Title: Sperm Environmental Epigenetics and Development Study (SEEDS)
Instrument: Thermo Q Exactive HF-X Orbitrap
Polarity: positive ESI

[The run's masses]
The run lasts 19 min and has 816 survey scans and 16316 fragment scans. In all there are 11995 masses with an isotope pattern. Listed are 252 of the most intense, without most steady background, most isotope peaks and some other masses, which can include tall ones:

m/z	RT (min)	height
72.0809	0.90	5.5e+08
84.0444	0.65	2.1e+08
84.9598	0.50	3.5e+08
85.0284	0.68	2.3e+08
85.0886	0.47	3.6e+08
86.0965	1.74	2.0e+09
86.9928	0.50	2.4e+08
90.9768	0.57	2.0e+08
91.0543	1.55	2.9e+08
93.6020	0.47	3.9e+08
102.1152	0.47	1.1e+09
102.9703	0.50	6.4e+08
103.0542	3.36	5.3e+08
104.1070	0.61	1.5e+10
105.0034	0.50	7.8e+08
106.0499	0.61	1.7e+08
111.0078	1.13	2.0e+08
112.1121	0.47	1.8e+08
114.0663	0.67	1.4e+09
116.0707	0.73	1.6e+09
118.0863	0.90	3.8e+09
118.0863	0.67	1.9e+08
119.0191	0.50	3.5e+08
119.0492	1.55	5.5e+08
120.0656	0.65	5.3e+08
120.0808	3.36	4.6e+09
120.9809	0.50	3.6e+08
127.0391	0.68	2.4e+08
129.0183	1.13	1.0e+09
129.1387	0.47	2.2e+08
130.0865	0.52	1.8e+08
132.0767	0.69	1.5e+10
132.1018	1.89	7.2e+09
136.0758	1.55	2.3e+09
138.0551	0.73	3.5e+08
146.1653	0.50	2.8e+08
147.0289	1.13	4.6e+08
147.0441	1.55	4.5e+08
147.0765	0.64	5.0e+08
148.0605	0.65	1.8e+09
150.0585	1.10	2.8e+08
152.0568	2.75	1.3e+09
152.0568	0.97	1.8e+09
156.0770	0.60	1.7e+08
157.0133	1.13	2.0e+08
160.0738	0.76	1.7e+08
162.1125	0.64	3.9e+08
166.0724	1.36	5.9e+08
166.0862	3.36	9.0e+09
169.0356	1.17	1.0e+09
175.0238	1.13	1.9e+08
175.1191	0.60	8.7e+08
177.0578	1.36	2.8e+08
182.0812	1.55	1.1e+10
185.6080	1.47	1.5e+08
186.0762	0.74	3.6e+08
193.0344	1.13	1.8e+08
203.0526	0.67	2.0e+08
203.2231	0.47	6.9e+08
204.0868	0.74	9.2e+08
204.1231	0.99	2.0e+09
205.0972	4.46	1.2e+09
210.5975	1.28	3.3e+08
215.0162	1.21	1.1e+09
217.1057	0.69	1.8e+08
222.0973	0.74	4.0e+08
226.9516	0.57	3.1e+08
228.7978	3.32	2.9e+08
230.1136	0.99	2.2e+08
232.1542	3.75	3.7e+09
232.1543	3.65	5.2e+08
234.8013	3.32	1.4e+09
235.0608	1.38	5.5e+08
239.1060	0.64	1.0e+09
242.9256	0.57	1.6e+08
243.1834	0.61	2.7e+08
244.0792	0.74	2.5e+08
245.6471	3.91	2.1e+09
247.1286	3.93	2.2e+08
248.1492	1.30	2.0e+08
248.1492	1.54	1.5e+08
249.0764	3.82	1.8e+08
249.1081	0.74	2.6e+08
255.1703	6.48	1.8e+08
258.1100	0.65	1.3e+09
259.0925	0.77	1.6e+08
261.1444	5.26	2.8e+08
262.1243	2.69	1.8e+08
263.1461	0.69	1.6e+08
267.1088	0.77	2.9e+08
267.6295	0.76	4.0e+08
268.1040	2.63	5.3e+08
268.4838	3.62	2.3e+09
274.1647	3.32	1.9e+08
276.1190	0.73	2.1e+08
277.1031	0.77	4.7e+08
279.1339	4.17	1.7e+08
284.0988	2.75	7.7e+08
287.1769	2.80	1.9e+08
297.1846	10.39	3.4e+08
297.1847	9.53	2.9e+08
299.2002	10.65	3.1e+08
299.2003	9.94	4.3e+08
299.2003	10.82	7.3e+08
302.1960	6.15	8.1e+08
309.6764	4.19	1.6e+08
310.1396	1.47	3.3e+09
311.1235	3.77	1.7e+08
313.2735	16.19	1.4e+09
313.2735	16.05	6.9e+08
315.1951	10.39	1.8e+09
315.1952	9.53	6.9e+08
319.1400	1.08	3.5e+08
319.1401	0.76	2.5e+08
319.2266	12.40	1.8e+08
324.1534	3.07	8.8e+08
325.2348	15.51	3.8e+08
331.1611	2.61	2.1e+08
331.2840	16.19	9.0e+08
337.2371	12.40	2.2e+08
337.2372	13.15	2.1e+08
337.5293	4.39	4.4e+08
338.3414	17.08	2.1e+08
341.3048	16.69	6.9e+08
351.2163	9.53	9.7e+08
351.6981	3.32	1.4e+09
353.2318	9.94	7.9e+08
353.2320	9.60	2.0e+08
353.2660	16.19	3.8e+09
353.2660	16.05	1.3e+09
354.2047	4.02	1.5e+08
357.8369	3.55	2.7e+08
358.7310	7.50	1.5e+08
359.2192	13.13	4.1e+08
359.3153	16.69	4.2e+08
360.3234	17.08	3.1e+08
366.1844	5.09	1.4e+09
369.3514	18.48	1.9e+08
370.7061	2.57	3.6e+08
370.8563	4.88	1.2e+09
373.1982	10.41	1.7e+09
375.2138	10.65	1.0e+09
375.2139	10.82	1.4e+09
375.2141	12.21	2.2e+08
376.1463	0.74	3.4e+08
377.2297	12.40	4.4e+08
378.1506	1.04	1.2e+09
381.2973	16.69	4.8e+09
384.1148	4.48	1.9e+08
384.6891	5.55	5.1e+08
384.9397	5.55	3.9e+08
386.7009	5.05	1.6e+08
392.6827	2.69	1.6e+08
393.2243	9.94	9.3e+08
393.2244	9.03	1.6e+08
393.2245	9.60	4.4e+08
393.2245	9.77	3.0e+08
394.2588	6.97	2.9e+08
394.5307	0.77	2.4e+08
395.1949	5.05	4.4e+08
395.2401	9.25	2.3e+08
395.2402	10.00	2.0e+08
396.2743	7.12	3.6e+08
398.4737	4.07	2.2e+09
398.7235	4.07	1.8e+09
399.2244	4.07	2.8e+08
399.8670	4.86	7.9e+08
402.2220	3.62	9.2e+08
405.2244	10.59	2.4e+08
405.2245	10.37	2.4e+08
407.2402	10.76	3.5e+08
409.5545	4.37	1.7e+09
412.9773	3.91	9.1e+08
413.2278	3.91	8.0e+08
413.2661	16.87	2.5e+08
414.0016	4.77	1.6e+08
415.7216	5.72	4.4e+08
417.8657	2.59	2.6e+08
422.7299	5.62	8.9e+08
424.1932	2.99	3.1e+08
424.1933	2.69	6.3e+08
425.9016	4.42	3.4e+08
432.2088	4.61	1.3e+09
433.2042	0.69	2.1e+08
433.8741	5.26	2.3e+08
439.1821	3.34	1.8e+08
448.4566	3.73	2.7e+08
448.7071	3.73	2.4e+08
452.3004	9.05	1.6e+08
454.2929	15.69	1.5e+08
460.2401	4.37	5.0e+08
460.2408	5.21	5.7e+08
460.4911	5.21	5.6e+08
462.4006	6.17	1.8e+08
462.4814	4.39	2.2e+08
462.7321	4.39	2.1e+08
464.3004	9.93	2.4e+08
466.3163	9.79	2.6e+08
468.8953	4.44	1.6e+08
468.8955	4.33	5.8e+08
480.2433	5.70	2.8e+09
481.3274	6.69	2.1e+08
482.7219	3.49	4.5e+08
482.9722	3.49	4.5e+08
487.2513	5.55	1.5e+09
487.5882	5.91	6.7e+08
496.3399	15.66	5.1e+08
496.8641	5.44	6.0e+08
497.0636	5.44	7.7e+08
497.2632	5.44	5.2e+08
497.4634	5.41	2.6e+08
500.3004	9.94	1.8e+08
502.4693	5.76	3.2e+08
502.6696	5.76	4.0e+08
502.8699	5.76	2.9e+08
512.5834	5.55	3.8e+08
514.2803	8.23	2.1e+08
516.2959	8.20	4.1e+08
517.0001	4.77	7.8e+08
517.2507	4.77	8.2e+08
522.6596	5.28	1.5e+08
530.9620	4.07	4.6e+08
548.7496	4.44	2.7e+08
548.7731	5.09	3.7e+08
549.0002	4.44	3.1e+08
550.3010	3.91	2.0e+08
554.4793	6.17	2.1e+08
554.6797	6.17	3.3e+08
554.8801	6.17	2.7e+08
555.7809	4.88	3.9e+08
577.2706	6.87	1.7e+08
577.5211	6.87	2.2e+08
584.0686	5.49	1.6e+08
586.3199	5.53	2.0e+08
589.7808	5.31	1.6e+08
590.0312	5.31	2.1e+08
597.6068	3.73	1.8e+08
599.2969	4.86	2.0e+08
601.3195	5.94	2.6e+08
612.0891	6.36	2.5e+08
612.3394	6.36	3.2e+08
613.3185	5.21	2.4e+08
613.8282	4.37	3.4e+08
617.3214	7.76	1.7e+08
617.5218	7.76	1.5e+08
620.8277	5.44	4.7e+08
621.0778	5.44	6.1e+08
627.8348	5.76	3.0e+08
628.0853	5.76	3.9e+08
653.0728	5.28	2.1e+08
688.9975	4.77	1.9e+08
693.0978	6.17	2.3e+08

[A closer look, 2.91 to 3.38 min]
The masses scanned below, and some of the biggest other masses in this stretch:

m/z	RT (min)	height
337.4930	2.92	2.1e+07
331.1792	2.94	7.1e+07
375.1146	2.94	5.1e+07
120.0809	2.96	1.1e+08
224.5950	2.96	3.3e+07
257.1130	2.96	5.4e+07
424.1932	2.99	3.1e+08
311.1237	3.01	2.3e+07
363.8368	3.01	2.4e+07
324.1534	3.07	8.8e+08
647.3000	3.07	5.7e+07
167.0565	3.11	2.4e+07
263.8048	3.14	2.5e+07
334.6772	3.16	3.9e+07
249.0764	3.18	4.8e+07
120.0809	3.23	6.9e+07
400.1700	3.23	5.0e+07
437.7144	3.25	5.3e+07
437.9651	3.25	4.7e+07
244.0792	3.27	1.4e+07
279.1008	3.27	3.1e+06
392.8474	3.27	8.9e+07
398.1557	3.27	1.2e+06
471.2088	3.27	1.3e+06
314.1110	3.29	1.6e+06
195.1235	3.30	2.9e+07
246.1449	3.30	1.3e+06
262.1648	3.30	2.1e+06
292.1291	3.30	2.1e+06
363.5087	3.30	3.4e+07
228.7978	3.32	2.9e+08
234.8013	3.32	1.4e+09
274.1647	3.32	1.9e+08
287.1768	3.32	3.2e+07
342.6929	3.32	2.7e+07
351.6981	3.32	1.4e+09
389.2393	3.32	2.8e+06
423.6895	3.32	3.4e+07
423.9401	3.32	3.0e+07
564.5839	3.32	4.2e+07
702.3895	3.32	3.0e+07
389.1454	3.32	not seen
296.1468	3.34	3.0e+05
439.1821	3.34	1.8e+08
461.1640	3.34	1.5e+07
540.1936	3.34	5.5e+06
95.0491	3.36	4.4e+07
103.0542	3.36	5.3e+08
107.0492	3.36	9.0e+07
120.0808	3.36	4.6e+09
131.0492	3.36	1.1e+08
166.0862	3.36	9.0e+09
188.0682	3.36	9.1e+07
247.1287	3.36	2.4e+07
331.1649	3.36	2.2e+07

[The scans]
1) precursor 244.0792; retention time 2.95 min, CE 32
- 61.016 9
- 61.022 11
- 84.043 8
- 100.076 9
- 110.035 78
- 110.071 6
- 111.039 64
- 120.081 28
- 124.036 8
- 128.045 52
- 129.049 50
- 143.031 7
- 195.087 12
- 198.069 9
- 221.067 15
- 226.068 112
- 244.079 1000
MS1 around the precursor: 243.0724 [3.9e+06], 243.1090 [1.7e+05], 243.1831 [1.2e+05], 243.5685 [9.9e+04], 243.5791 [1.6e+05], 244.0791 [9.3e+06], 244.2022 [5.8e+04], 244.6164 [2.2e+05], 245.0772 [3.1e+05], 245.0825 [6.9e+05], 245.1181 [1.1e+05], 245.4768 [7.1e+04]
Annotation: The ion is C8H15NNaO6+. A better scan would help confirm this.

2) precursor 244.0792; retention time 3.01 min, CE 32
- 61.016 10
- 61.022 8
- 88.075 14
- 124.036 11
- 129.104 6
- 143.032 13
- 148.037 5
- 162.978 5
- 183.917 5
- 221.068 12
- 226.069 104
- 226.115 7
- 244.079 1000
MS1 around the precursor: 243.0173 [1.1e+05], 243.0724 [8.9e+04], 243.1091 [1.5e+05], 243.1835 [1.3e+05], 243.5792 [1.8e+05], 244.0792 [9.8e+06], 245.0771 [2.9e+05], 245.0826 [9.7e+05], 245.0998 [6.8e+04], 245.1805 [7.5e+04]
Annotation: [M+Na]+ of C8H15NO6; best candidate, uncertain: N-Acetyl-D-Mannosamine, CC(=O)NC(C=O)C(O)C(O)C(O)CO. Class: Organooxygen compounds.
Fragment ions:
- 88.075: C4H10NO+
- 124.036: C4H7NNaO2+
- 143.032: C4H8NaO4+
- 226.069: C8H13NNaO5+ (H2O lost)
- 244.079: C8H15NNaO6+ (precursor)
Ranked candidates for C8H15NO6 [M+Na]+:
- N-Acetyl-D-Mannosamine, CC(=O)NC(C=O)C(O)C(O)C(O)CO (0.67)
- N-acetylglucosamine, CC(=O)NC1C(O)OC(CO)C(O)C1O (0.07)
- none of these (0.26)

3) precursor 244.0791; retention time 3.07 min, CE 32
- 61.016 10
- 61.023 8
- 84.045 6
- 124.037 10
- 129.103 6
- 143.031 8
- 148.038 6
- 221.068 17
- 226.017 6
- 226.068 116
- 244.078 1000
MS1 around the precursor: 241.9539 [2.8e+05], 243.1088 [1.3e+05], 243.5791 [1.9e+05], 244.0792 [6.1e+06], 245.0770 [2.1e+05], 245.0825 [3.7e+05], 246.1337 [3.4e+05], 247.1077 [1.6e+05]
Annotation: [M+Na]+ of C8H15NO6; best candidate, uncertain: N-Acetyl-D-Mannosamine, CC(=O)NC(C=O)C(O)C(O)C(O)CO. Class: Organooxygen compounds.
Fragment ions:
- 84.045: C4H6NO+
- 124.037: C4H7NNaO2+
- 143.031: C4H8NaO4+
- 226.068: C8H13NNaO5+ (H2O lost)
- 244.078: C8H15NNaO6+ (precursor)
Ranked candidates for C8H15NO6 [M+Na]+:
- N-Acetyl-D-Mannosamine, CC(=O)NC(C=O)C(O)C(O)C(O)CO (0.68)
- N-acetylglucosamine, CC(=O)NC1C(O)OC(CO)C(O)C1O (0.07)
- none of these (0.25)

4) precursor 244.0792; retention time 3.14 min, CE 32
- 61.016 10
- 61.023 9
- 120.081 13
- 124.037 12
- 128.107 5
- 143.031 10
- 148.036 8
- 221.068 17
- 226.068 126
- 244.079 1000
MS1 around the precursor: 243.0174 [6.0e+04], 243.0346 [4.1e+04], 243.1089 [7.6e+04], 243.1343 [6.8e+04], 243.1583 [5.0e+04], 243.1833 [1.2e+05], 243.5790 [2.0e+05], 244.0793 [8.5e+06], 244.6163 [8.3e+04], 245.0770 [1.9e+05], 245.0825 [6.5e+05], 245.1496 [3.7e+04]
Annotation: [M+Na]+ of C8H15NO6; best candidate, uncertain: N-Acetyl-D-Mannosamine, CC(=O)NC(C=O)C(O)C(O)C(O)CO. Class: Organooxygen compounds.
Fragment ions:
- 124.037: C4H7NNaO2+
- 143.031: C4H8NaO4+
- 226.068: C8H13NNaO5+ (H2O lost)
- 244.079: C8H15NNaO6+ (precursor)
Ranked candidates for C8H15NO6 [M+Na]+:
- N-Acetyl-D-Mannosamine, CC(=O)NC(C=O)C(O)C(O)C(O)CO (0.68)
- N-acetylglucosamine, CC(=O)NC1C(O)OC(CO)C(O)C1O (0.07)
- none of these (0.25)

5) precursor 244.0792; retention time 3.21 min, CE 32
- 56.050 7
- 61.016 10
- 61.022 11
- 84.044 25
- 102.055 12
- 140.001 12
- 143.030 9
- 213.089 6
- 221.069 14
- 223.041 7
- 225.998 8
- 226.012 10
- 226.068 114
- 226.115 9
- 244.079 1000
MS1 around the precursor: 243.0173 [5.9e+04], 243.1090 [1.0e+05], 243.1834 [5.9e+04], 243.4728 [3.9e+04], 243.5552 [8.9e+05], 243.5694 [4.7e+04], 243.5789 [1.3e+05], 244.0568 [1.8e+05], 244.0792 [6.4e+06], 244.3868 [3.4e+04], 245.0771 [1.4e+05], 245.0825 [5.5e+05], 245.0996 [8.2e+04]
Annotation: Likely formula C8H15NO6 ([M+Na]+, ion C8H15NNaO6+). Class: Organooxygen compounds. A better scan would help confirm this.
Fragment ions:
- 56.050: C3H6N+
- 84.044: C4H6NO+
- 102.055: C4H8NO2+
- 226.068: C8H13NNaO5+ (H2O lost)
- 244.079: C8H15NNaO6+ (precursor)

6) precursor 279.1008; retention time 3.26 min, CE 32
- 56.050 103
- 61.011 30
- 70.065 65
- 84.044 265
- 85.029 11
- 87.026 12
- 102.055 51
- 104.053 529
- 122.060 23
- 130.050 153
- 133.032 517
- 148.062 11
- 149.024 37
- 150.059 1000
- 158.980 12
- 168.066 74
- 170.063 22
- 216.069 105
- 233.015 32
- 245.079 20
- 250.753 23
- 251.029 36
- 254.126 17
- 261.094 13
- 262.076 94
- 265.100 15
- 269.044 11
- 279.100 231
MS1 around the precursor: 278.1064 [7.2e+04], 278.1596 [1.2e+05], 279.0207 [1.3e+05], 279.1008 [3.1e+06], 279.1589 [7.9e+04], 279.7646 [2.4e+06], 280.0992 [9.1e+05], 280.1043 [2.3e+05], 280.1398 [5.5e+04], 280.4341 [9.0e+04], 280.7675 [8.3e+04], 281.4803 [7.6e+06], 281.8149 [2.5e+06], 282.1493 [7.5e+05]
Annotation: C10H18N2O5S, seen as [M+H]+. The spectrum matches gamma-Glutamylmethionine, CSCCC(N=C(O)CCC(N)C(=O)O)C(=O)O (MSI level 2).
Fragment ions:
- 56.050: C3H6N+
- 61.011: C2H5S+
- 84.044: C4H6NO+
- 85.029: C4H5O2+
- 87.026: C4H7S+
- 102.055: C4H8NO2+
- 104.053: C4H10NS+
- 122.060: C7H8NO+
- 130.050: C5H8NO3+
- 133.032: C5H9O2S+
- 150.059: C5H12NO2S+
- 168.066: C8H10NO3+
- 170.063: C8H12NOS+
- 216.069: C9H14NO3S+ (CH5NO2 lost)
- 279.100: C10H19N2O5S+ (precursor)

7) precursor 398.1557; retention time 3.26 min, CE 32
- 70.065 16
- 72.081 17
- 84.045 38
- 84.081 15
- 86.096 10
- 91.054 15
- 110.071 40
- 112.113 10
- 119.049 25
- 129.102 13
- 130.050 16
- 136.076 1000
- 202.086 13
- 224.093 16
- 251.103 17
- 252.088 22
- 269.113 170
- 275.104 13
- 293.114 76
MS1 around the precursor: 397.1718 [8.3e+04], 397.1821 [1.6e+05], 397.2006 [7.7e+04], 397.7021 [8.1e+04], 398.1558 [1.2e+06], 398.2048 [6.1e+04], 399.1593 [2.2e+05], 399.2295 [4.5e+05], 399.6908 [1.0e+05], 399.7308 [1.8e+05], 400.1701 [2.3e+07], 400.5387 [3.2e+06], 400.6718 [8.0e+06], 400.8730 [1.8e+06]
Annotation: Likely formula C17H23N3O8 ([M+H]+, ion C17H24N3O8+). Class: Carboxylic acids and derivatives.
Fragment ions:
- 110.071: C5H8N3+
- 136.076: C8H10NO+
- 269.113: C12H17N2O5+
- 293.114: C14H17N2O5+
Ranked candidates for C17H23N3O8 [M+H]+:
- NC(CCC(=O)NC(Cc1ccc(O)cc1)C(=O)NC(CO)C(=O)O)C(=O)O (in silico) (0.20)
- none of these (0.80)

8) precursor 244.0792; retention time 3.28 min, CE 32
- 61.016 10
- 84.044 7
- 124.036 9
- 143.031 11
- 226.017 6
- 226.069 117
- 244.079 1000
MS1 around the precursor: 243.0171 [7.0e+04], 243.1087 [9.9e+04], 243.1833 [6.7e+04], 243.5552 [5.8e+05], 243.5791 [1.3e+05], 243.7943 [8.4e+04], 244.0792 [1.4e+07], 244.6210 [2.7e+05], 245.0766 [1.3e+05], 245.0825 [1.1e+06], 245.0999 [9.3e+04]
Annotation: [M+Na]+ of C8H15NO6; best candidate, uncertain: N-Acetyl-D-Mannosamine, CC(=O)NC(C=O)C(O)C(O)C(O)CO. Class: Organooxygen compounds.
Fragment ions:
- 84.044: C4H6NO+
- 124.036: C4H7NNaO2+
- 143.031: C4H8NaO4+
- 226.069: C8H13NNaO5+ (H2O lost)
- 244.079: C8H15NNaO6+ (precursor)
Ranked candidates for C8H15NO6 [M+Na]+:
- N-Acetyl-D-Mannosamine, CC(=O)NC(C=O)C(O)C(O)C(O)CO (0.68)
- N-acetylglucosamine, CC(=O)NC1C(O)OC(CO)C(O)C1O (0.07)
- none of these (0.25)

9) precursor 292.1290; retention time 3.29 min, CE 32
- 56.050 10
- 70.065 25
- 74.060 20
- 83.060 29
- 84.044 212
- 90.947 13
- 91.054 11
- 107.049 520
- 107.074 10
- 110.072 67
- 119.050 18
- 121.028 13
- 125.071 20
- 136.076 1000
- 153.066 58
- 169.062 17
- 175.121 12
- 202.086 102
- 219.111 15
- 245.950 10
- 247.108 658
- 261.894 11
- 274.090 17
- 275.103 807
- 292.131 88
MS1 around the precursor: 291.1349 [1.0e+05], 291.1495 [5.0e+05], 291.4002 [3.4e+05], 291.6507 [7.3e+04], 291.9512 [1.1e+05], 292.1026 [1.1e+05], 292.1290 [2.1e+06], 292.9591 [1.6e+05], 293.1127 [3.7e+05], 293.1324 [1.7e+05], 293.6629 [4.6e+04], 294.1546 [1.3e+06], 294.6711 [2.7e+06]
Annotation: The ion is C14H18N3O4+. Class: Carboxylic acids and derivatives.
Fragment ions:
- 84.044: C4H6NO+
- 107.049: C7H7O+
- 110.072: C5H8N3+
- 136.076: C8H10NO+
- 153.066: C7H9N2O2+
- 202.086: C12H12NO2+ (C2H6N2O2 lost)
- 247.108: C13H15N2O3+ (CH3NO lost)
- 275.103: C14H15N2O4+ (NH3 lost)
- 292.131: C14H18N3O4+ (precursor)
Ranked candidates for C14H17N3O4 [M+H]+:
- NC(=O)CCC1NC(=O)C(Cc2ccc(O)cc2)NC1=O (in silico) (0.12)
- none of these (0.88)

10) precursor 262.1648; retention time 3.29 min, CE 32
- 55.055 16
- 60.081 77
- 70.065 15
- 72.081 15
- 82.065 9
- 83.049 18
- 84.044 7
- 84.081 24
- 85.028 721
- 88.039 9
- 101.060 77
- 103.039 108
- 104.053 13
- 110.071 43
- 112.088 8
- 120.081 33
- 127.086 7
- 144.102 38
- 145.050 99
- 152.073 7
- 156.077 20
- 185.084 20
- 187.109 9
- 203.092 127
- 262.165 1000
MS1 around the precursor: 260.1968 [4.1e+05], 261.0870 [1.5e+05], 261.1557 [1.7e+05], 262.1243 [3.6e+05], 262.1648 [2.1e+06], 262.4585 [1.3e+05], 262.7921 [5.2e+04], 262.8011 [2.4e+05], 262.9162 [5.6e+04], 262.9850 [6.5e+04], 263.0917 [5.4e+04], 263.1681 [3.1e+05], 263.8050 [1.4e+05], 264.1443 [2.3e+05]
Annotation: acylcarnitine; CAR 5:0;O; C12H23NO5; [M+H]+.
Fragment ions:
- 60.081: C3H10N+
- 85.028: C4H5O2+
- 101.060: C5H9O2+
- 103.039: C4H7O3+
- 120.081: C8H10N+
- 144.102: C7H14NO2+
- 145.050: C6H9O4+
- 203.092: C9H15O5+ (C3H9N lost)
- 262.165: C12H24NO5+ (precursor)

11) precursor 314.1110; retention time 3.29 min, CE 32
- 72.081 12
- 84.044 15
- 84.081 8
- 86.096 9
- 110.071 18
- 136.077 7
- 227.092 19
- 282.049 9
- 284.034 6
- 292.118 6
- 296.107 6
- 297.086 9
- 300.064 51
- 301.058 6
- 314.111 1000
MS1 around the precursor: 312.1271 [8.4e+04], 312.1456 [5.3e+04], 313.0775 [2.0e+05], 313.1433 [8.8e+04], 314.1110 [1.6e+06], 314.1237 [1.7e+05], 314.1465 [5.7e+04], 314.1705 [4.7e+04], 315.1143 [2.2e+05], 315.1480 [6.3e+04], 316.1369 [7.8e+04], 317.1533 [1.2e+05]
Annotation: Ion formula probably C14H17N3NaO4+. This ion alone may not settle the call.
Fragment ions:
- 72.081: C4H10N+
- 84.044: C4H6NO+
- 84.081: C5H10N+
- 86.096: C5H12N+
- 110.071: C5H8N3+
- 136.077: C8H10NO+
- 227.092: C12H14NNaO2+•
- 297.086: C14H14N2NaO4+ (NH3 lost)
- 314.111: C14H17N3NaO4+ (precursor)

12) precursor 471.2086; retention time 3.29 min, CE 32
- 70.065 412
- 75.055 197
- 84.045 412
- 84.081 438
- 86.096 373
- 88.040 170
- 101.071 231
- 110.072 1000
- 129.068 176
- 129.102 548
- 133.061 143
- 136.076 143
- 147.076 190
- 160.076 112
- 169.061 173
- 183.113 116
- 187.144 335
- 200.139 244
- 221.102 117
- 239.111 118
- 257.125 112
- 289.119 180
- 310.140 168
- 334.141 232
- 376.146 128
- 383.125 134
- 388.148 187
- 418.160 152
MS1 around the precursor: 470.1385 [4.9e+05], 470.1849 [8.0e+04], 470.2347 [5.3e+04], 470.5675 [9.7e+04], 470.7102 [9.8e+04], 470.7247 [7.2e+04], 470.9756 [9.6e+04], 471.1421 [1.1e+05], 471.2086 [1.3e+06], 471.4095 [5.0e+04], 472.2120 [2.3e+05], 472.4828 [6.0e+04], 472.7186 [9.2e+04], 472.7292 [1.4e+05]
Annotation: Small ions: 169.061 C7H9N2O3+, 147.076 C5H11N2O3+, 136.076 C8H10NO+, 129.102 C6H13N2O+, 110.072 C5H8N3+, 101.071 C4H9N2O+, 88.040 C3H6NO2+, 86.096 C5H12N+, 84.081 C5H10N+, 84.045 C4H6NO+, 75.055 C2H7N2O+, 70.065 C4H8N+. Candidate ion formulas, none certain: C20H31N4O9+ 0.41. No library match.

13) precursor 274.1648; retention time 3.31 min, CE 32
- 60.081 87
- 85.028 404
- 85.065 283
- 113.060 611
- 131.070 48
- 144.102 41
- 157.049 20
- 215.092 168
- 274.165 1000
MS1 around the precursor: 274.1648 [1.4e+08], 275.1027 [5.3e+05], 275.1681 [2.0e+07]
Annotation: CAR 6:1;O, C13H23NO5, [M+H]+; acylcarnitine by its class-specific fragments.
Fragment ions:
- 60.081: C3H10N+
- 85.028: C4H5O2+
- 85.065: C5H9O+
- 113.060: C6H9O2+
- 131.070: C6H11O3+
- 144.102: C7H14NO2+
- 215.092: C10H15O5+ (C3H9N lost)
- 274.165: C13H24NO5+ (precursor)

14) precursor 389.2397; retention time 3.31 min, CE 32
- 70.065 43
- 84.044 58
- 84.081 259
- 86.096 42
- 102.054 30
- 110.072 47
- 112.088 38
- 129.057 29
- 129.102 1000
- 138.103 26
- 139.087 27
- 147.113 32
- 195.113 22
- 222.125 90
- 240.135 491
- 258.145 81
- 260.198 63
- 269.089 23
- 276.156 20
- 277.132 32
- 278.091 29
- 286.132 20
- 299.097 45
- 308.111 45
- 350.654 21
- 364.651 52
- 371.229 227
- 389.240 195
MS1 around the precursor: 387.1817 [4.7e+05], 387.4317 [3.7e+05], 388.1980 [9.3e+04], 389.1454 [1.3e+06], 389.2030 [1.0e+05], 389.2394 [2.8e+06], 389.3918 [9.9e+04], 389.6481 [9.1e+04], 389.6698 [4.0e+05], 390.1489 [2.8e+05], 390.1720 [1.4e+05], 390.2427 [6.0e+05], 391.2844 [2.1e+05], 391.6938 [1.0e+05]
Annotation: Likely formula C17H32N4O6 ([M+H]+, ion C17H33N4O6+). Class: Polypeptides.
Fragment ions:
- 70.065: C4H8N+
- 84.044: C4H6NO+
- 84.081: C5H10N+
- 86.096: C5H12N+
- 110.072: C5H8N3+
- 129.102: C6H13N2O+
- 240.135: C11H18N3O3+
- 258.145: C11H20N3O4+
- 371.229: C17H31N4O5+ (H2O lost)
- 389.240: C17H33N4O6+ (precursor)
Ranked candidates for C17H32N4O6 [M+H]+:
- Glu-Lys-Leu, CC(C)CC(NC(=O)C(CCCCN)NC(=O)C(N)CCC(=O)O)C(=O)O (0.08)
- Glu-Lys-Ile, CCC(C)C(NC(=O)C(CCCCN)NC(=O)C(N)CCC(=O)O)C(=O)O (0.05)
- none of these (0.87)

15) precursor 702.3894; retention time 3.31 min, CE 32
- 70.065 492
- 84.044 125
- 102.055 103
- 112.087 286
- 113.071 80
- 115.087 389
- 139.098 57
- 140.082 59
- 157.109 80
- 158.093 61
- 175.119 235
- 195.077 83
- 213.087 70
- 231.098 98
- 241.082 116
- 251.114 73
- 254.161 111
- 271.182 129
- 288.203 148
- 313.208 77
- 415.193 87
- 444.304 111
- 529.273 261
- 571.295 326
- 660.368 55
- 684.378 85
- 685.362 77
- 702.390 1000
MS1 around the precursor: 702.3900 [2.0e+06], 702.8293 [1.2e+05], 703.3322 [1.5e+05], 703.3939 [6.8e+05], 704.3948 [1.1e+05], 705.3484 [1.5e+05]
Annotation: Likely formula C28H51N11O10 ([M+H]+, ion C28H52N11O10+). Class: Polypeptides.
Fragment ions:
- 70.065: C4H8N+
- 84.044: C4H6NO+
- 102.055: C4H8NO2+
- 112.087: C5H10N3+
- 113.071: C5H9N2O+
- 115.087: C5H11N2O+
- 139.098: C6H11N4+
- 140.082: C6H10N3O+
- 157.109: C6H13N4O+
- 158.093: C6H12N3O2+
- 175.119: C6H15N4O2+
- 195.077: C9H11N2O3+
- 213.087: C9H13N2O4+
- 231.098: C9H15N2O5+
- 241.082: C10H13N2O5+
- 251.114: C11H15N4O3+
- 288.203: C12H26N5O3+
- 313.208: C11H29N4O6+
- 415.193: C16H27N6O7+
- 529.273: C21H37N8O8+
- 571.295: C22H39N10O8+
- 660.368: C27H50N9O10+ (CH2N2 lost)
- 684.378: C28H50N11O9+ (H2O lost)
- 685.362: C28H49N10O10+ (NH3 lost)
- 702.390: C28H52N11O10+ (precursor)
Ranked candidates for C28H51N11O10 [M+H]+:
- CCC(C)C(NC(=O)C(CCCNC(=N)N)NC(=O)C(CCCNC(=N)N)NC(=O)C(CCC(=O)O)NC(=O)C(N)CCC(=O)O)C(=O)O (in silico) (0.07)
- CC(C)CC(NC(=O)C(CCCNC(=N)N)NC(=O)C(CCCNC(=N)N)NC(=O)C(CCC(=O)O)NC(=O)C(N)CCC(=O)O)C(=O)O (in silico) (0.05)
- none of these (0.88)

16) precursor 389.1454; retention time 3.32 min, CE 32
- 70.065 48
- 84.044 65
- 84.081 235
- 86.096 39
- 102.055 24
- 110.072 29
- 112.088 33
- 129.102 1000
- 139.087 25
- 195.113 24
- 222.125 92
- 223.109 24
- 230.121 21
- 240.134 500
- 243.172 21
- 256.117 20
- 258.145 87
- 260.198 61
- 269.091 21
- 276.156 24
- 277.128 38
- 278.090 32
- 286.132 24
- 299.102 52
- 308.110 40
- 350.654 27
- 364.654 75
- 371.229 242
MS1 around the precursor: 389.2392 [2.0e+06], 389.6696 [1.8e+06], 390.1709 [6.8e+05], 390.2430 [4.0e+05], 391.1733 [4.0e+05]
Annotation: Likely formula C18H20N4O6 ([M+H]+, ion C18H21N4O6+). A better scan would help confirm this.
Fragment ions:
- 70.065: C4H8N+
- 84.044: C4H6NO+
- 84.081: C5H10N+
- 129.102: C6H13N2O+
- 299.102: C16H15N2O4+ (C2H6N2O2 lost)

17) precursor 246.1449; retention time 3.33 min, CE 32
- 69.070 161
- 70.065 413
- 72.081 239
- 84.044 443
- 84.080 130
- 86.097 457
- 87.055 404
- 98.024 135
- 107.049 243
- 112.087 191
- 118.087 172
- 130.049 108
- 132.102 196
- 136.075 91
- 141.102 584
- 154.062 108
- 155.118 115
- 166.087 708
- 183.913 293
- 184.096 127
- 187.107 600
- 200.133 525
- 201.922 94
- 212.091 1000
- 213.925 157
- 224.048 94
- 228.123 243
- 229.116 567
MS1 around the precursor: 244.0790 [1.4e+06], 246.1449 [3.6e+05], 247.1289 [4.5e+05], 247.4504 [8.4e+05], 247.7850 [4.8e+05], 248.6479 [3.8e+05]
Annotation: Likely formula C10H19N3O4 ([M+H]+, ion C10H20N3O4+). Class: Carboxylic acids and derivatives.
Fragment ions:
- 69.070: C5H9+
- 70.065: C4H8N+
- 72.081: C4H10N+
- 84.044: C4H6NO+
- 84.080: C5H10N+
- 86.097: C5H12N+
- 87.055: C3H7N2O+
- 98.024: C4H4NO2+
- 107.049: C7H7O+
- 112.087: C5H10N3+
- 118.087: C5H12NO2+
- 130.049: C5H8NO3+
- 132.102: C6H14NO2+
- 136.075: C8H10NO+
- 141.102: C7H13N2O+
- 154.062: C8H10O3+•
- 155.118: C8H15N2O+ (C2H5NO3 lost)
- 166.087: C9H12NO2+
- 187.107: C8H15N2O3+ (C2H5NO lost)

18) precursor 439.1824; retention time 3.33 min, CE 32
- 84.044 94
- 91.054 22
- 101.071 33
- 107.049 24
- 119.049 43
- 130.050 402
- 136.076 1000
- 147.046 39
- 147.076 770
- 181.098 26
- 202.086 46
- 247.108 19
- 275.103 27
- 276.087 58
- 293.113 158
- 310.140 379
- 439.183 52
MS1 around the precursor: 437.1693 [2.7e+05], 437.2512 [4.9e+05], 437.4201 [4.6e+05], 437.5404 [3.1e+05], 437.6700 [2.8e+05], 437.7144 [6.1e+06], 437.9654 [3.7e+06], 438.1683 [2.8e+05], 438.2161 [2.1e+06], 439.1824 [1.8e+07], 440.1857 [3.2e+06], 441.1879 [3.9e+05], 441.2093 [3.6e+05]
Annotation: Likely formula C19H26N4O8 ([M+H]+, ion C19H27N4O8+). Class: Carboxylic acids and derivatives.
Fragment ions:
- 84.044: C4H6NO+
- 119.049: C8H7O+
- 130.050: C5H8NO3+
- 136.076: C8H10NO+
- 147.076: C5H11N2O3+
- 202.086: C12H12NO2+
- 276.087: C14H14NO5+
- 293.113: C14H17N2O5+
- 310.140: C14H20N3O5+
- 439.183: C19H27N4O8+ (precursor)
Ranked candidates for C19H26N4O8 [M+H]+:
- NC(=O)CCC(NC(=O)C(Cc1ccc(O)cc1)NC(=O)CCC(N)C(=O)O)C(=O)O (in silico) (0.22)
- none of these (0.78)

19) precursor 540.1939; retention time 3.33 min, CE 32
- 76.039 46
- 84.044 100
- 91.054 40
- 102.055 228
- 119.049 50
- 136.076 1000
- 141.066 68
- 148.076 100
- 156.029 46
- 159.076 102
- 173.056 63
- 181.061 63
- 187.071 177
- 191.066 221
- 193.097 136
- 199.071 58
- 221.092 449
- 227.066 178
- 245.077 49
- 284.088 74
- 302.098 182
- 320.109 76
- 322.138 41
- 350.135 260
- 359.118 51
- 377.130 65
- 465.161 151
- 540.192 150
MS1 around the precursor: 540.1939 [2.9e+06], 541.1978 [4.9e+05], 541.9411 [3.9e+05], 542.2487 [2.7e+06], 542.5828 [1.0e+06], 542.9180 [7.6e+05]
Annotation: Likely formula C22H29N5O11 ([M+H]+, ion C22H30N5O11+). Class: Polypeptides.
Fragment ions:
- 76.039: C2H6NO2+
- 84.044: C4H6NO+
- 102.055: C4H8NO2+
- 119.049: C8H7O+
- 136.076: C8H10NO+
- 141.066: C6H9N2O2+
- 148.076: C9H10NO+
- 156.029: C6H6NO4+
- 159.076: C6H11N2O3+
- 173.056: C6H9N2O4+
- 181.061: C8H9N2O3+
- 187.071: C7H11N2O4+
- 191.066: C6H11N2O5+
- 193.097: C10H13N2O2+
- 199.071: C8H11N2O4+
- 221.092: C11H13N2O3+
- 227.066: C9H11N2O5+
- 245.077: C9H13N2O6+
- 284.088: C11H14N3O6+
- 302.098: C11H16N3O7+
- 320.109: C11H18N3O8+
- 350.135: C16H20N3O6+
- 377.130: C13H21N4O9+
- 465.161: C20H25N4O9+ (C2H5NO2 lost)
- 540.192: C22H30N5O11+ (precursor)

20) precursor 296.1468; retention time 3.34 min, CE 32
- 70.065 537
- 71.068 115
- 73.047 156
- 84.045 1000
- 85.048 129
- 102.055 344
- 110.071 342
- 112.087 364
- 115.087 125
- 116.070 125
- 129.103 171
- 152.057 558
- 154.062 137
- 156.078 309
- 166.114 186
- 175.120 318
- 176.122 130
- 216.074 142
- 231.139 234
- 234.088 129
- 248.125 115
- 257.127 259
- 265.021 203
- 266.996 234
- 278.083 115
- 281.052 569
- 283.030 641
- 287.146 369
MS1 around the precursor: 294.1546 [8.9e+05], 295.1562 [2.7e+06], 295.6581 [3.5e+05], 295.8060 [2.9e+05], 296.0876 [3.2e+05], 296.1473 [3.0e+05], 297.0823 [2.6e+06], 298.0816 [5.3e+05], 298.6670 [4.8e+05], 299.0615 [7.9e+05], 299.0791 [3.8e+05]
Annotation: The ion is C13H23NNaO5+. This ion alone may not settle the call. The spectrum may be mixed.

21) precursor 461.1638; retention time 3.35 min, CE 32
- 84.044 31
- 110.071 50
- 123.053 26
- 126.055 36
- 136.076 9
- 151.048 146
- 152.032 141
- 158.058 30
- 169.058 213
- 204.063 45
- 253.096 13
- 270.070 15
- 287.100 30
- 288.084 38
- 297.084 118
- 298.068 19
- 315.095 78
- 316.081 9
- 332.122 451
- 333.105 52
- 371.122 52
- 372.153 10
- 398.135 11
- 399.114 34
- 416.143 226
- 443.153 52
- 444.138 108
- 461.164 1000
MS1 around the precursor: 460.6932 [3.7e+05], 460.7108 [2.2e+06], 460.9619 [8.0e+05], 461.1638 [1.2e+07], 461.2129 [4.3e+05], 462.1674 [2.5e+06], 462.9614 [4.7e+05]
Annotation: Comes out with scan 18, and the two masses fit one molecule, C19H26N4O8, as [M+H]+ there and [M+Na]+ here. The ion is then C19H26N4NaO8+.
Fragment ions:
- 84.044: C4H6NO+
- 110.071: C5H8N3+
- 123.053: C4H8N2NaO+
- 126.055: C6H8NO2+
- 151.048: C5H8N2NaO2+
- 152.032: C5H7NNaO3+
- 158.058: C8H9NNaO+
- 169.058: C5H10N2NaO3+
- 204.063: C9H11NNaO3+
- 287.100: C13H16N2NaO4+
- 297.084: C14H14N2NaO4+
- 332.122: C14H19N3NaO5+
- 333.105: C11H17N4O8+
- 371.122: C17H20N2NaO6+ (C2H6N2O2 lost)
- 416.143: C18H23N3NaO7+ (CH3NO lost)
- 443.153: C19H24N4NaO7+ (H2O lost)
- 444.138: C19H23N3NaO8+ (NH3 lost)
- 461.164: C19H26N4NaO8+ (precursor)
Ranked candidates for C19H26N4O8 [M+Na]+:
- NC(=O)CCC(NC(=O)C(Cc1ccc(O)cc1)NC(=O)CCC(N)C(=O)O)C(=O)O (in silico) (0.11)
- Glu-Tyr-Gln, NC(=O)CCC(NC(=O)C(Cc1ccc(O)cc1)NC(=O)C(N)CCC(=O)O)C(=O)O (0.05)
- none of these (0.84)

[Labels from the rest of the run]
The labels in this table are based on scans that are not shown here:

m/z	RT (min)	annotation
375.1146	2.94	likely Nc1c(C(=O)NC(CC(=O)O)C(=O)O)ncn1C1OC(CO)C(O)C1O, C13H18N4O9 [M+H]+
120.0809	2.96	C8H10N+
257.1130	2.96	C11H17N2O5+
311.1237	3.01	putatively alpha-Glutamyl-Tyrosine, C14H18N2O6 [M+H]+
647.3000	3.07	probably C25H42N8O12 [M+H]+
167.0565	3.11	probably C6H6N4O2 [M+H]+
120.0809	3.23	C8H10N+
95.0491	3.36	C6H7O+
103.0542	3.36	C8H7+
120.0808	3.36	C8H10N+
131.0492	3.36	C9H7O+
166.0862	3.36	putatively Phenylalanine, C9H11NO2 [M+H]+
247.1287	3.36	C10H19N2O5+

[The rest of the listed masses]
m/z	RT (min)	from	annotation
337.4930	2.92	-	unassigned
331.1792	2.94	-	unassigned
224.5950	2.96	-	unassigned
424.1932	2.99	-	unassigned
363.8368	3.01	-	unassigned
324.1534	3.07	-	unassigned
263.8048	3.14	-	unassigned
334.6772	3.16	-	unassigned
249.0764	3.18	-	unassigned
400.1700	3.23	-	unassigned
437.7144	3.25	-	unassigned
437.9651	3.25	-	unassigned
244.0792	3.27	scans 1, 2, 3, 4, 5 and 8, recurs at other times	tentatively N-Acetyl-D-Mannosamine, C8H15NO6 [M+Na]+ (perhaps background, or a peak's tail)
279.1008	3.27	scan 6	putatively gamma-Glutamylmethionine, C10H18N2O5S [M+H]+
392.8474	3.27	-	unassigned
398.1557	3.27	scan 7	probably C17H23N3O8 [M+H]+
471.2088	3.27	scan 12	unassigned
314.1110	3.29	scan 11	tentatively C14H17N3NaO4+
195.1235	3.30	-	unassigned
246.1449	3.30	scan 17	probably C10H19N3O4 [M+H]+
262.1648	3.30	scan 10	CAR 5:0;O, C12H23NO5 [M+H]+
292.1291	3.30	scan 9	C14H18N3O4+
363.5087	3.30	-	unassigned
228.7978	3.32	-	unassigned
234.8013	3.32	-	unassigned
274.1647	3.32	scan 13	CAR 6:1;O, C13H23NO5 [M+H]+
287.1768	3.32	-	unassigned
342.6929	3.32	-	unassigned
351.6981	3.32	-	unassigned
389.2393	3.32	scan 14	probably C17H32N4O6 [M+H]+
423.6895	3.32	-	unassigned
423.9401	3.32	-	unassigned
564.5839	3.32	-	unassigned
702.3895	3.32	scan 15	probably C28H51N11O10 [M+H]+
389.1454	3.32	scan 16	probably C18H20N4O6 [M+H]+ (not in the survey scan, so doubtful)
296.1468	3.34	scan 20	probably C13H23NNaO5+ (the spectrum may be mixed)
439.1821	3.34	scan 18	probably C19H26N4O8 [M+H]+
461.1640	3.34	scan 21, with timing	probably [M+Na]+ of the molecule that gives 439.1821 (C19H26N4O8)
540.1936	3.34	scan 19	probably C22H29N5O11 [M+H]+
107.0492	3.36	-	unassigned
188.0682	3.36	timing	probably [M+Na]+ of the molecule that gives 166.0862 (putatively Phenylalanine)
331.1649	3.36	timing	probably [2M+H]+ of the molecule that gives 166.0862 (putatively Phenylalanine)

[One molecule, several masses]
- At 3.34 min, 2 masses probably come from one molecule, C19H26N4O8: 439.1821 [M+H]+ and 461.1640 [M+Na]+.
- At 3.36 min, 3 masses probably come from one molecule, putatively Phenylalanine (C9H11NO2): 166.0862 [M+H]+, 188.0682 [M+Na]+ and 331.1649 [2M+H]+.